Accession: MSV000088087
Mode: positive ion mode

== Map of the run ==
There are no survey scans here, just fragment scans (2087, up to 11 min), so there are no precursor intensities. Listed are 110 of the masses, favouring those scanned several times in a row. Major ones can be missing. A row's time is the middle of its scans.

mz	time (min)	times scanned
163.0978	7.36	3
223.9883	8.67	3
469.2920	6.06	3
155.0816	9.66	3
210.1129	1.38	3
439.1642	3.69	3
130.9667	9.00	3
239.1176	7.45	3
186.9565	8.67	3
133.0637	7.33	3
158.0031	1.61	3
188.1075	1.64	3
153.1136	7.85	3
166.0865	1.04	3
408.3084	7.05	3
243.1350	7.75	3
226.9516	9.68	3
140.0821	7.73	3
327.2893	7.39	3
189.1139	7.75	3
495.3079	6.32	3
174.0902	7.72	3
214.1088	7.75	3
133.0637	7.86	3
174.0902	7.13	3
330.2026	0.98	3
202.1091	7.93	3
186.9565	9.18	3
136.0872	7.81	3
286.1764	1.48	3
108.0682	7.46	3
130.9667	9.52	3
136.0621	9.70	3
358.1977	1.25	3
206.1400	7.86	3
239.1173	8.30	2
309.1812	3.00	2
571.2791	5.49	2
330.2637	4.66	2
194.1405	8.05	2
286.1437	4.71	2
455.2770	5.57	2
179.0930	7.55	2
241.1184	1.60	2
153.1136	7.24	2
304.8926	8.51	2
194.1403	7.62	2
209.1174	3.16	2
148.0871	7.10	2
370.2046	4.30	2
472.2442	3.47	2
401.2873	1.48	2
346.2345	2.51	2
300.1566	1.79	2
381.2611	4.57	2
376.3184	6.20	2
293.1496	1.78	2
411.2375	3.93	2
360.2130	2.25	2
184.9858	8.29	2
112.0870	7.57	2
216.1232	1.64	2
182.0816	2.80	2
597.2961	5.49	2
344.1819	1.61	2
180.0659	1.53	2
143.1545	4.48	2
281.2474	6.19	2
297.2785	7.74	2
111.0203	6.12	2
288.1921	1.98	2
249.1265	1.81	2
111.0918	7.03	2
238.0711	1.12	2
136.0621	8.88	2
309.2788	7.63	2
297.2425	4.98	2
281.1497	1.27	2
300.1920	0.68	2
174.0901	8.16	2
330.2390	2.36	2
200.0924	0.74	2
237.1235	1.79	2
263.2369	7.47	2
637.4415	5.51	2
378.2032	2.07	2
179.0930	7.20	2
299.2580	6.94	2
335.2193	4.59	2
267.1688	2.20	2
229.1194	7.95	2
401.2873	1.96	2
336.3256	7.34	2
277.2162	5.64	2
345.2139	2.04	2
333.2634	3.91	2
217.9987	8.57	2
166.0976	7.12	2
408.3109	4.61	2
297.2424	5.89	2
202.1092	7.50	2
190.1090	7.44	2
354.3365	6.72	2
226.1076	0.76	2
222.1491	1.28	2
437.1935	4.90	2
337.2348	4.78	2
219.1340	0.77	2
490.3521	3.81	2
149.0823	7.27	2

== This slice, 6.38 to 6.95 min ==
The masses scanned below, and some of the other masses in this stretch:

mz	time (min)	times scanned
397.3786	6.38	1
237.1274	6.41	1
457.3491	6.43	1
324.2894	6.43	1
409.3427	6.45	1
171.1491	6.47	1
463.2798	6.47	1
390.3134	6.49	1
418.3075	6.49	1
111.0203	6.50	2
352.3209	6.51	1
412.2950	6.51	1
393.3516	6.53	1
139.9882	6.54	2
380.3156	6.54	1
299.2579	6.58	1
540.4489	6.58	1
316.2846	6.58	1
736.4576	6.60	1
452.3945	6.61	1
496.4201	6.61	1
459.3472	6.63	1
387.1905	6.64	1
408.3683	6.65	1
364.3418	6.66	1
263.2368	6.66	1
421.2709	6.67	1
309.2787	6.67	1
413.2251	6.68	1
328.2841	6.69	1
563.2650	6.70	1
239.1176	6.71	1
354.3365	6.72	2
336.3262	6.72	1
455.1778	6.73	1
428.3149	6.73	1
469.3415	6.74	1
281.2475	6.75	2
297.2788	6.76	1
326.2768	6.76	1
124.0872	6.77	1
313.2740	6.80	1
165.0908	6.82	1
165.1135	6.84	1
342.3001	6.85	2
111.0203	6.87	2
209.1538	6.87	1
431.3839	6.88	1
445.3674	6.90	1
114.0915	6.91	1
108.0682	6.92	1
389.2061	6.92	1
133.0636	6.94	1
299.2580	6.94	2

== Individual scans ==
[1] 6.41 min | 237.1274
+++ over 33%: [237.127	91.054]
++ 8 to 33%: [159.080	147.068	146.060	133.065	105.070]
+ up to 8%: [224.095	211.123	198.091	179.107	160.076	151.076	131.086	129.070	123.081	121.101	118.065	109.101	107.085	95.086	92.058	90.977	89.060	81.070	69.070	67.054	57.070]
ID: Composition C17H17O+; not identified further.
Peak assignments:
237.127 C17H17O+ precursor
159.080 C11H11O+ loss of C6H6
133.065 C9H9O+
105.070 C8H9+
91.054 C7H7+
81.070 C6H9+
Candidates for C17H16O [M+H]+, with the chance of each:
1-(4-ethenylphenyl)-3-phenylpropan-1-one, C=Cc1ccc(C(=O)CCc2ccccc2)cc1 (0.15)
other (0.85)

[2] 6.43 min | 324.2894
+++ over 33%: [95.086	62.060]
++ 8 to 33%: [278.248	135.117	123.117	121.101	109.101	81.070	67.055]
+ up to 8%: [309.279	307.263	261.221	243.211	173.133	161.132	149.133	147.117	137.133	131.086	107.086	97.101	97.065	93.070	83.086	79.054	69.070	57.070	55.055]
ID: Lipid: NAE 18:2 (C20H37NO2, [M+H]+).
Peak assignments:
307.263 C20H35O2+ loss of NH3
278.248 C18H32NO+ loss of C2H6O
261.221 C18H29O+
243.211 C18H27+
173.133 C13H17+
149.133 C11H17+
137.133 C10H17+
135.117 C10H15+
123.117 C9H15+
121.101 C9H13+
109.101 C8H13+
107.086 C8H11+
97.101 C7H13+
95.086 C7H11+
93.070 C7H9+
83.086 C6H11+
81.070 C6H9+
69.070 C5H9+
67.055 C5H7+
62.060 C2H8NO+
55.055 C4H7+

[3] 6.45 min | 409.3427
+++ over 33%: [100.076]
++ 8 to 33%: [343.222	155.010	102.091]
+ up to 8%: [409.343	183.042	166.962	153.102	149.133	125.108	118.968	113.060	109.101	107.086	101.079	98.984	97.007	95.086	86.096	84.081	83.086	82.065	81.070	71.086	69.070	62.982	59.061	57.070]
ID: Tentative composition C24H45N2O3+.
Peak assignments:
409.343 C24H45N2O3+ precursor
153.102 C8H13N2O+
125.108 C7H13N2+
102.091 C5H12NO+
100.076 C5H10NO+

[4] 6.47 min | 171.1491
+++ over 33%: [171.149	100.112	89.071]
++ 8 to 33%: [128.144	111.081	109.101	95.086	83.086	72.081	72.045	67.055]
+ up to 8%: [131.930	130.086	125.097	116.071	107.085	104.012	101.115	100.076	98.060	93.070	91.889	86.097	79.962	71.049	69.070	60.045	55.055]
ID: Ion C9H19N2O+, likely [M+H]+ of C9H18N2O; structure open.
Peak assignments:
171.149 C9H19N2O+ precursor
128.144 C8H18N+ loss of HNCO
125.097 C8H13O+ loss of CH6N2
111.081 C7H11O+ loss of C2H8N2
109.101 C8H13+ loss of CH6N2O
107.085 C8H11+
100.112 C6H14N+ loss of C3H5NO
100.076 C5H10NO+ loss of C4H9N
98.060 C5H8NO+ loss of C4H11N
95.086 C7H11+ loss of C2H8N2O
93.070 C7H9+
89.071 C3H9N2O+ loss of C6H10
86.097 C5H12N+ loss of C4H7NO
83.086 C6H11+ loss of C3H8N2O
72.081 C4H10N+ loss of C5H9NO
72.045 C3H6NO+ loss of C6H13N
71.049 C4H7O+
69.070 C5H9+
67.055 C5H7+
60.045 C2H6NO+
55.055 C4H7+
Candidates for C9H18N2O [M+H]+, with the chance of each:
3-amino-N-cyclohexylpropanamide, NCCC(=O)NC1CCCCC1 (0.04)
1-Cyclohexyl-3-ethylurea, CCNC(=O)NC1CCCCC1 (0.04)
2-amino-N-cyclohexylpropanamide, CC(N)C(=O)NC1CCCCC1 (0.03)
other (0.89)

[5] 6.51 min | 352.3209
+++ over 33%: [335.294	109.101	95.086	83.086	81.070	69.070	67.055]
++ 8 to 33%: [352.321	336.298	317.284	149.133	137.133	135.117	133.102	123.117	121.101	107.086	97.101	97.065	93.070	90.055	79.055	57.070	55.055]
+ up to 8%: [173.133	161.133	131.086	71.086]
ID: Ion C22H42NO2+, likely [M+NH4]+ of C22H38O2; structure open.
Peak assignments:
352.321 C22H42NO2+ precursor
335.294 C22H39O2+ loss of NH3
317.284 C22H37O+ loss of H2O + NH3
173.133 C13H17+
161.133 C12H17+
149.133 C11H17+
137.133 C10H17+
135.117 C10H15+
133.102 C10H13+
131.086 C10H11+
123.117 C9H15+
121.101 C9H13+
109.101 C8H13+
107.086 C8H11+
97.101 C7H13+
97.065 C6H9O+
95.086 C7H11+
93.070 C7H9+
83.086 C6H11+
81.070 C6H9+
79.055 C6H7+
71.086 C5H11+
69.070 C5H9+
67.055 C5H7+
57.070 C4H9+
55.055 C4H7+

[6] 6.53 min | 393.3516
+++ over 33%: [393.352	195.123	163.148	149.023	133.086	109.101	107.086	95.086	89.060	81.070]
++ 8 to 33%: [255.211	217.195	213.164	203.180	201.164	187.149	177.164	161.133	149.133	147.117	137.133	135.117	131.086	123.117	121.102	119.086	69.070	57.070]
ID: Composition C29H45+; not identified further. This ion alone may not settle the call.
Peak assignments:
393.352 C29H45+ precursor
255.211 C19H27+
217.195 C16H25+
213.164 C16H21+
203.180 C15H23+
201.164 C15H21+
187.149 C14H19+
177.164 C13H21+
163.148 C12H19+
161.133 C12H17+
149.133 C11H17+
147.117 C11H15+
137.133 C10H17+
135.117 C10H15+
131.086 C10H11+
123.117 C9H15+
121.102 C9H13+
119.086 C9H11+
109.101 C8H13+
107.086 C8H11+
95.086 C7H11+
81.070 C6H9+
69.070 C5H9+
57.070 C4H9+

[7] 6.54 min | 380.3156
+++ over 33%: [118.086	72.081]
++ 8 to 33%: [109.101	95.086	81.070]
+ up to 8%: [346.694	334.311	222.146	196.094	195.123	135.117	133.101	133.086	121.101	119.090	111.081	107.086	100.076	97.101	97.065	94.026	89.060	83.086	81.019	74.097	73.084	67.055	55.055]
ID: Ion C23H42NO3+, likely [M+H]+ of C23H41NO3; structure open.
Peak assignments:
334.311 C22H40NO+ loss of CH2O2
118.086 C5H12NO2+
109.101 C8H13+
100.076 C5H10NO+
95.086 C7H11+
81.070 C6H9+
72.081 C4H10N+
67.055 C5H7+
55.055 C4H7+

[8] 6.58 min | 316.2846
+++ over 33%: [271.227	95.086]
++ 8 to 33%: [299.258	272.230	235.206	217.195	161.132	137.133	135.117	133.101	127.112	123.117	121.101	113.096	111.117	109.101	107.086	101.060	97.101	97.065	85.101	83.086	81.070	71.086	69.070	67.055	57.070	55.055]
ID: Composition C18H38NO3+; not identified further.
Peak assignments:
299.258 C18H35O3+ loss of NH3
271.227 C16H31O3+ loss of C2H7N
235.206 C16H27O+
217.195 C16H25+
161.132 C12H17+
137.133 C10H17+
135.117 C10H15+
133.101 C10H13+
127.112 C8H15O+
123.117 C9H15+
121.101 C9H13+
113.096 C7H13O+
111.117 C8H15+
109.101 C8H13+
107.086 C8H11+
101.060 C5H9O2+
97.101 C7H13+
97.065 C6H9O+
95.086 C7H11+
85.101 C6H13+
83.086 C6H11+
81.070 C6H9+
71.086 C5H11+
69.070 C5H9+
67.055 C5H7+
57.070 C4H9+
55.055 C4H7+

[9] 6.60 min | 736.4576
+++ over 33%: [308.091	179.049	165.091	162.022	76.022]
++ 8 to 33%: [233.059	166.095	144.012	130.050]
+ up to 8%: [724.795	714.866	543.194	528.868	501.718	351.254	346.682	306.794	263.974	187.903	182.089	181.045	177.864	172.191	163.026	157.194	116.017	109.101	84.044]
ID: Ion C39H66N3O8S+, likely [M+H]+ of C39H65N3O8S; structure open.
Peak assignments:
351.254 C21H35O4+
308.091 C10H18N3O6S+
165.091 C10H13O2+
162.022 C5H8NO3S+
144.012 C5H6NO2S+
130.050 C5H8NO3+
116.017 C4H6NOS+
109.101 C8H13+
84.044 C4H6NO+
76.022 C2H6NS+

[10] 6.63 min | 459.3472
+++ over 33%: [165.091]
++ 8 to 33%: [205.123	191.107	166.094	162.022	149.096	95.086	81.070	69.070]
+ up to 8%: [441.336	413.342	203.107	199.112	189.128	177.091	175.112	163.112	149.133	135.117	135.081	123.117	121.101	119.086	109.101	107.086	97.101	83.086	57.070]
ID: Composition C29H47O4+; not identified further.
Peak assignments:
441.336 C29H45O3+ loss of H2O
413.342 C28H45O2+ loss of CH2O2
205.123 C13H17O2+
203.107 C13H15O2+
199.112 C14H15O+
191.107 C12H15O2+
177.091 C11H13O2+
165.091 C10H13O2+
163.112 C11H15O+
149.096 C10H13O+
135.117 C10H15+
123.117 C9H15+
119.086 C9H11+
109.101 C8H13+
97.101 C7H13+
95.086 C7H11+
83.086 C6H11+
81.070 C6H9+
69.070 C5H9+

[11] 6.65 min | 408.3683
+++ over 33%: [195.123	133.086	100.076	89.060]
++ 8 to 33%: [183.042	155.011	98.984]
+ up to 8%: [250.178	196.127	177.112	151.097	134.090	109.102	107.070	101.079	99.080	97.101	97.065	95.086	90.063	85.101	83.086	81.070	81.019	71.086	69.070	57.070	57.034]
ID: Composition C22H50NO5+; not identified further.
Peak assignments:
195.123 C8H19O5+
151.097 C6H15O4+
107.070 C4H11O3+
71.086 C5H11+
57.070 C4H9+

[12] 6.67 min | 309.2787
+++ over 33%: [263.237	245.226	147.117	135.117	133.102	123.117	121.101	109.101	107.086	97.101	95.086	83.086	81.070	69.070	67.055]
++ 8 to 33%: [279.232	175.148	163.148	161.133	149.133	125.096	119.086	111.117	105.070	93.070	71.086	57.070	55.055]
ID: Ion C20H37O2+, likely [M+H]+ of C20H36O2; structure open. Class: Fatty Acyls.
Peak assignments:
279.232 C18H31O2+ loss of C2H6
263.237 C18H31O+ loss of C2H6O
245.226 C18H29+
163.148 C12H19+
161.133 C12H17+
149.133 C11H17+
147.117 C11H15+
135.117 C10H15+
133.102 C10H13+
125.096 C8H13O+
123.117 C9H15+
121.101 C9H13+
119.086 C9H11+
111.117 C8H15+
109.101 C8H13+
107.086 C8H11+
105.070 C8H9+
97.101 C7H13+
95.086 C7H11+
93.070 C7H9+
83.086 C6H11+
81.070 C6H9+
71.086 C5H11+
69.070 C5H9+
67.055 C5H7+
57.070 C4H9+
55.055 C4H7+

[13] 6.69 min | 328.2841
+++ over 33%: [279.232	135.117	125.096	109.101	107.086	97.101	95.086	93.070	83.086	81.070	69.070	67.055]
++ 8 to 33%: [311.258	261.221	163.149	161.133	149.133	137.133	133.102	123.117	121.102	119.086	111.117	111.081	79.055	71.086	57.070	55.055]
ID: Composition C19H38NO3+; not identified further.
Peak assignments:
311.258 C19H35O3+ loss of NH3
279.232 C18H31O2+
261.221 C18H29O+
163.149 C12H19+
161.133 C12H17+
149.133 C11H17+
137.133 C10H17+
135.117 C10H15+
133.102 C10H13+
125.096 C8H13O+
123.117 C9H15+
121.102 C9H13+
119.086 C9H11+
111.117 C8H15+
111.081 C7H11O+
109.101 C8H13+
107.086 C8H11+
97.101 C7H13+
95.086 C7H11+
93.070 C7H9+
83.086 C6H11+
81.070 C6H9+
79.055 C6H7+
71.086 C5H11+
69.070 C5H9+
67.055 C5H7+
57.070 C4H9+
55.055 C4H7+

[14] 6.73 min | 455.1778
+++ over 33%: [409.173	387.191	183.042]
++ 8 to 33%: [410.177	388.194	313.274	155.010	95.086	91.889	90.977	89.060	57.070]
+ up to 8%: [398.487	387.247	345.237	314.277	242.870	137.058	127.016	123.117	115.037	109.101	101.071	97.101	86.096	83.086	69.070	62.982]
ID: Precursor loses CH2O2 to 409.173. By mass alone: 123.117 C9H15+, 109.101 C8H13+, 95.086 C7H11+, 89.060 C4H9O2+, 69.070 C5H9+, 57.070 C4H9+.

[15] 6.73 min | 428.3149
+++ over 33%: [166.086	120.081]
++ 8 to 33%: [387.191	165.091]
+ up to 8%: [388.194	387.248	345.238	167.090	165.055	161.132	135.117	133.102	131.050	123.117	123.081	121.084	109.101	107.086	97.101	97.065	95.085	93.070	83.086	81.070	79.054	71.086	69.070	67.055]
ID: Ion C27H42NO3+, likely [M+H]+ of C27H41NO3; structure open. Class: Carboxylic acids and derivatives.
Peak assignments:
166.086 C9H12NO2+
165.091 C10H13O2+
133.102 C10H13+
120.081 C8H10N+
109.101 C8H13+
95.085 C7H11+
81.070 C6H9+
67.055 C5H7+

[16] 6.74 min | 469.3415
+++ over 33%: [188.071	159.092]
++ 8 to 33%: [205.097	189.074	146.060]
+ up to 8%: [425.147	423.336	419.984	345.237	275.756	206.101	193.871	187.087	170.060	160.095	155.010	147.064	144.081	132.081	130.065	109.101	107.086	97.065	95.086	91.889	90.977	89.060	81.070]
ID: Ion C29H45N2O3+, likely [M+H]+ of C29H44N2O3; structure open.
Peak assignments:
423.336 C28H43N2O+ loss of CH2O2
205.097 C11H13N2O2+
188.071 C11H10NO2+
159.092 C10H11N2+
146.060 C9H8NO+
132.081 C9H10N+
130.065 C9H8N+

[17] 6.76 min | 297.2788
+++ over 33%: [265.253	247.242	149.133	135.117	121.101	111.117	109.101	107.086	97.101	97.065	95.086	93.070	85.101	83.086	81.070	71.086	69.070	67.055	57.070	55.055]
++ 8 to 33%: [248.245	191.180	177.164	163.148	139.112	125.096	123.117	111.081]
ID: A weak lead: FA 18:1 methyl ester, C19H36O2, [M+H]+.
Peak assignments:
265.253 C18H33O+ loss of CH4O
247.242 C18H31+
163.148 C12H19+
149.133 C11H17+
139.112 C9H15O+
135.117 C10H15+
125.096 C8H13O+
123.117 C9H15+
121.101 C9H13+
111.117 C8H15+
111.081 C7H11O+
109.101 C8H13+
107.086 C8H11+
97.101 C7H13+
97.065 C6H9O+
95.086 C7H11+
93.070 C7H9+
85.101 C6H13+
83.086 C6H11+
81.070 C6H9+
71.086 C5H11+
69.070 C5H9+
67.055 C5H7+
57.070 C4H9+
55.055 C4H7+

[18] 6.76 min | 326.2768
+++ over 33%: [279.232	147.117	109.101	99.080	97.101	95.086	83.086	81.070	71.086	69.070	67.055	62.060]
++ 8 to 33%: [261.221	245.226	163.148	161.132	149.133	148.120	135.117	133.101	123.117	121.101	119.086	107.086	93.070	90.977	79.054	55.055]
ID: By mass alone: 123.117 C9H15+, 121.101 C9H13+, 119.086 C9H11+, 109.101 C8H13+, 107.086 C8H11+, 99.080 C6H11O+, 97.101 C7H13+, 95.086 C7H11+, 93.070 C7H9+, 83.086 C6H11+, 81.070 C6H9+, 79.054 C6H7+, 71.086 C5H11+, 69.070 C5H9+, 67.055 C5H7+, 62.060 C2H8NO+, 55.055 C4H7+.

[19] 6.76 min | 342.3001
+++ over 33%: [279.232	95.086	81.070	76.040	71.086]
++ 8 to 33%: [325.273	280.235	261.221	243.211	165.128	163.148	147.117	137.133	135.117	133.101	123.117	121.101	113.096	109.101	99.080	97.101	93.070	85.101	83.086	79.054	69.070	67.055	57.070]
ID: Ion C20H40NO3+, likely [M+H]+ of C20H39NO3; structure open.
Peak assignments:
325.273 C20H37O3+ loss of NH3
279.232 C18H31O2+
261.221 C18H29O+
243.211 C18H27+
165.128 C11H17O+
163.148 C12H19+
147.117 C11H15+
137.133 C10H17+
135.117 C10H15+
133.101 C10H13+
123.117 C9H15+
121.101 C9H13+
113.096 C7H13O+
109.101 C8H13+
99.080 C6H11O+
97.101 C7H13+
95.086 C7H11+
93.070 C7H9+
85.101 C6H13+
83.086 C6H11+
81.070 C6H9+
79.054 C6H7+
76.040 C2H6NO2+
71.086 C5H11+
69.070 C5H9+
67.055 C5H7+
57.070 C4H9+
Candidates for C20H39NO3 [M+H]+, with the chance of each:
N-octadecanoyl-glycine, CCCCCCCCCCCCCCCCCC(=O)NCC(=O)O (0.22)
other (0.78)

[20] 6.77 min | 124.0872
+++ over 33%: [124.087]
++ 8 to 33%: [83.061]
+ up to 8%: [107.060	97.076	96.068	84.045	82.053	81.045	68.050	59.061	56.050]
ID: Composition C6H10N3+; not identified further.
Peak assignments:
124.087 C6H10N3+ precursor
107.060 C6H7N2+ loss of NH3
97.076 C5H9N2+ loss of HCN
83.061 C4H7N2+ loss of C2H3N
81.045 C4H5N2+ loss of C2H5N
68.050 C4H6N+ loss of C2H4N2
59.061 C2H7N2+ loss of C4H3N
56.050 C3H6N+ loss of C3H4N2

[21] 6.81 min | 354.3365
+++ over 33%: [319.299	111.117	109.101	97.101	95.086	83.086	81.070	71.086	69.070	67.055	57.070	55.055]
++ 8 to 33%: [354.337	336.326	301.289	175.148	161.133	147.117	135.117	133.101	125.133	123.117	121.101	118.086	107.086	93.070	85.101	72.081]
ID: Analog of FA 22:1 amide; mass difference +15.9949, +O. That gives C22H43NO2 ([M+H]+). The formula is firmer than the structure.
Peak assignments:
354.337 C22H44NO2+ precursor
319.299 C22H39O+ loss of H2O + NH3
135.117 C10H15+
125.133 C9H17+
123.117 C9H15+
121.101 C9H13+
111.117 C8H15+
109.101 C8H13+
107.086 C8H11+
97.101 C7H13+
95.086 C7H11+
93.070 C7H9+
85.101 C6H13+
83.086 C6H11+
81.070 C6H9+
71.086 C5H11+
69.070 C5H9+
67.055 C5H7+
57.070 C4H9+
55.055 C4H7+

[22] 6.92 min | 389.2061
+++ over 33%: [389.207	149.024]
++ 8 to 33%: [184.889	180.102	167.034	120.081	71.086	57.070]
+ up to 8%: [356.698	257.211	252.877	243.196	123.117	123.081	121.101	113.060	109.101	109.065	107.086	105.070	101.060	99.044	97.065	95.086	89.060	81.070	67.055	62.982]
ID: Candidate ion formulas, none certain: C21H29N2O5+, score 0.10. By mass alone: 120.081 C8H10N+, 95.086 C7H11+, 71.086 C5H11+, 57.070 C4H9+.

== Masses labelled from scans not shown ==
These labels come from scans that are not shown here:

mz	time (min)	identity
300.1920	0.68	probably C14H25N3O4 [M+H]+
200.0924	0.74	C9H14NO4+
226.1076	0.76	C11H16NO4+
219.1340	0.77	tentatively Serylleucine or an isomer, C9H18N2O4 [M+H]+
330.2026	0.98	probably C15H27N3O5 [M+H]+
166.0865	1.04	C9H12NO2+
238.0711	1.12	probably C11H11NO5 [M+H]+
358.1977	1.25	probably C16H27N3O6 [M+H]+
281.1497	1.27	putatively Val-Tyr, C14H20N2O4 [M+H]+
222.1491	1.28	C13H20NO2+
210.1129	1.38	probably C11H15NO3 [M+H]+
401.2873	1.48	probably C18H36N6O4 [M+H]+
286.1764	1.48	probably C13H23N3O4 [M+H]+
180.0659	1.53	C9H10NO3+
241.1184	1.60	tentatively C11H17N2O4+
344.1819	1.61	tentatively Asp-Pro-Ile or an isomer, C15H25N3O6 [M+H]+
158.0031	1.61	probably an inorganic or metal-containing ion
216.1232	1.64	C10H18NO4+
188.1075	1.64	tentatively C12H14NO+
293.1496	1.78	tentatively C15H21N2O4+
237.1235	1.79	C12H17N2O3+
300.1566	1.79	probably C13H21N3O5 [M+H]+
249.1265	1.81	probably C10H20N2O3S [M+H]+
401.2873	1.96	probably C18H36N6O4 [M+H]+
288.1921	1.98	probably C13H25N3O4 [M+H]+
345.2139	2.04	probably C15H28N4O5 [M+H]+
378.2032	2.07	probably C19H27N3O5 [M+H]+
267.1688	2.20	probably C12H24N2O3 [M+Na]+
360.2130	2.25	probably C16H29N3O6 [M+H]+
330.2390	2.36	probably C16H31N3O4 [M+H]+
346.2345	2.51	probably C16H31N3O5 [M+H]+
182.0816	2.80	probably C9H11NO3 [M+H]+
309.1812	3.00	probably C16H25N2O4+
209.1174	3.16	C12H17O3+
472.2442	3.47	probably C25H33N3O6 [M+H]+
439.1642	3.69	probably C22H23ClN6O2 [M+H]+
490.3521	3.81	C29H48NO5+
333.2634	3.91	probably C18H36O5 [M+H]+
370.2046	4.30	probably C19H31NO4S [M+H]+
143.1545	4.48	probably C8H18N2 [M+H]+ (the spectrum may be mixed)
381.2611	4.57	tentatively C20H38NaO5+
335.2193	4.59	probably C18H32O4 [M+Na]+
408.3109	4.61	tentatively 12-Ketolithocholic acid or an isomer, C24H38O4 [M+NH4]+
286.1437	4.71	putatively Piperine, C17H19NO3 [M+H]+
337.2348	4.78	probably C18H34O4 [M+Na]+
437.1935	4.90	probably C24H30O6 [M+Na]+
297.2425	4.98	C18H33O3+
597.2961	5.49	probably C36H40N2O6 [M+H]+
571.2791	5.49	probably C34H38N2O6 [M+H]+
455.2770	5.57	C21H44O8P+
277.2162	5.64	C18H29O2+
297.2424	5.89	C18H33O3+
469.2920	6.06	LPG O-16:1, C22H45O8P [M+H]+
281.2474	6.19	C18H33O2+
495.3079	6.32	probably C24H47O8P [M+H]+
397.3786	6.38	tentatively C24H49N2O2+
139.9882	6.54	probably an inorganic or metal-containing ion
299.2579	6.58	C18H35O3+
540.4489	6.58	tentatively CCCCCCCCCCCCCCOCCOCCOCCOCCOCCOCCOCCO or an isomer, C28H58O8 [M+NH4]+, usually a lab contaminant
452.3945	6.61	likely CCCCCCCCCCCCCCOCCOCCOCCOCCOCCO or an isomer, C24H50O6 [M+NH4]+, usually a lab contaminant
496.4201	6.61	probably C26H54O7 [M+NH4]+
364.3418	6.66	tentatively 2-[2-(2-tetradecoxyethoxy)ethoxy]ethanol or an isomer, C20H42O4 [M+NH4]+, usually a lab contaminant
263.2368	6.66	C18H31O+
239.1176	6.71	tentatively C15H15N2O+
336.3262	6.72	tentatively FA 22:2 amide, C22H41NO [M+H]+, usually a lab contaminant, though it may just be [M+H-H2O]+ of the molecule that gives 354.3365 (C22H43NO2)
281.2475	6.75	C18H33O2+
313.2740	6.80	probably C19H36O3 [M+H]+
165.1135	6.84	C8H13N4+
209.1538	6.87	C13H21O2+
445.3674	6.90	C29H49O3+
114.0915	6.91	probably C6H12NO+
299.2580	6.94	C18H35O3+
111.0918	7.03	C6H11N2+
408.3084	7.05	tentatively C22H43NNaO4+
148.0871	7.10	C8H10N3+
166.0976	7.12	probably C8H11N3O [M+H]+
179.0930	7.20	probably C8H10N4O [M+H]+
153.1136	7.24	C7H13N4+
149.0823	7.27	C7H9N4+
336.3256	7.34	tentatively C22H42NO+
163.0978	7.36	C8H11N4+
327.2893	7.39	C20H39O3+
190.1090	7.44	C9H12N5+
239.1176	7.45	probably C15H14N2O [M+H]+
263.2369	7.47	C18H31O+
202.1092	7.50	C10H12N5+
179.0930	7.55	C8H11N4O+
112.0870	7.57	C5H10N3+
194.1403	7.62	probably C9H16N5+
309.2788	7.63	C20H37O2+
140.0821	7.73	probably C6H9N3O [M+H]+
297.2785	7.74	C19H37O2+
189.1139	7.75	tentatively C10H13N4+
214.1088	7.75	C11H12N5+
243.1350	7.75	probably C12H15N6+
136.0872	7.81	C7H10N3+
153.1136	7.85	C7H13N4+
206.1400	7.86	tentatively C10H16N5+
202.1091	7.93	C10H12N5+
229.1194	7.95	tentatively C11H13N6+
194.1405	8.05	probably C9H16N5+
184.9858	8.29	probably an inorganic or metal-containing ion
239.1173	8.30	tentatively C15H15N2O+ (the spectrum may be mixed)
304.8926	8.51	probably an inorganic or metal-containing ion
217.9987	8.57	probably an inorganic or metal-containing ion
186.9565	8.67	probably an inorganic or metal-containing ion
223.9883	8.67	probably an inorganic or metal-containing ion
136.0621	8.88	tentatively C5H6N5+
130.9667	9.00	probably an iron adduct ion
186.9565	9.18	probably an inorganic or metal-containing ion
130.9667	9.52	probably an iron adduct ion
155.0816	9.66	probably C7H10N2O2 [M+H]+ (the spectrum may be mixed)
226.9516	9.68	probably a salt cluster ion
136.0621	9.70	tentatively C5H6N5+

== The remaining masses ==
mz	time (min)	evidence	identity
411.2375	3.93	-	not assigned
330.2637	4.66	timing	probably [M+NH4]+ of the molecule that gives 335.2193 (C18H32O4)
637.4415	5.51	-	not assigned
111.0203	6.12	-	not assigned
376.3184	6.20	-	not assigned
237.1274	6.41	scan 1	C17H17O+
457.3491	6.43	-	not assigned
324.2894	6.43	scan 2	NAE 18:2, C20H37NO2 [M+H]+
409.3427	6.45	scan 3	tentatively C24H45N2O3+
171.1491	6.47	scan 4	probably C9H18N2O [M+H]+
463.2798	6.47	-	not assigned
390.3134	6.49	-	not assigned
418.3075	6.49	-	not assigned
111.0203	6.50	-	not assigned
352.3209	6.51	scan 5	probably C22H38O2 [M+NH4]+
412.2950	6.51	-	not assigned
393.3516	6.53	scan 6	probably C29H45+
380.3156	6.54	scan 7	probably C23H41NO3 [M+H]+
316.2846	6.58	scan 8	C18H38NO3+
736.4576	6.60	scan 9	probably C39H65N3O8S [M+H]+
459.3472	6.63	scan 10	C29H47O4+
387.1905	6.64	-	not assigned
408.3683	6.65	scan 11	C22H50NO5+
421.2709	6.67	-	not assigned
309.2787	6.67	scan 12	probably C20H36O2 [M+H]+
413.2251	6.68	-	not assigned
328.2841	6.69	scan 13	C19H38NO3+
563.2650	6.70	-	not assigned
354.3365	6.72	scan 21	probably C22H43NO2 [M+H]+
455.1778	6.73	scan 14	not assigned
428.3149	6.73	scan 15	probably C27H41NO3 [M+H]+
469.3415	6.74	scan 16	probably C29H44N2O3 [M+H]+
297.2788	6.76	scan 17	tentatively FA 18:1 methyl ester, C19H36O2 [M+H]+
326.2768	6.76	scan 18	not assigned
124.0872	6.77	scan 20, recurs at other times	C6H10N3+ (perhaps background, or a peak's tail)
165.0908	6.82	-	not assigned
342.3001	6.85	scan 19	probably C20H39NO3 [M+H]+
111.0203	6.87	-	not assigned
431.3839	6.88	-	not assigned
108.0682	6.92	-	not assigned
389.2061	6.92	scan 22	not assigned
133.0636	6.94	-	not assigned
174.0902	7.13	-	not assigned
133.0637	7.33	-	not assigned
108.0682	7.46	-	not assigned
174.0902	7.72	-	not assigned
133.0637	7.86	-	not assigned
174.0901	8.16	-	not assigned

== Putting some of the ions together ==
- At 4.59 min, 2 masses probably come from one molecule, C18H32O4: 335.2193 [M+Na]+ and 330.2637 [M+NH4]+.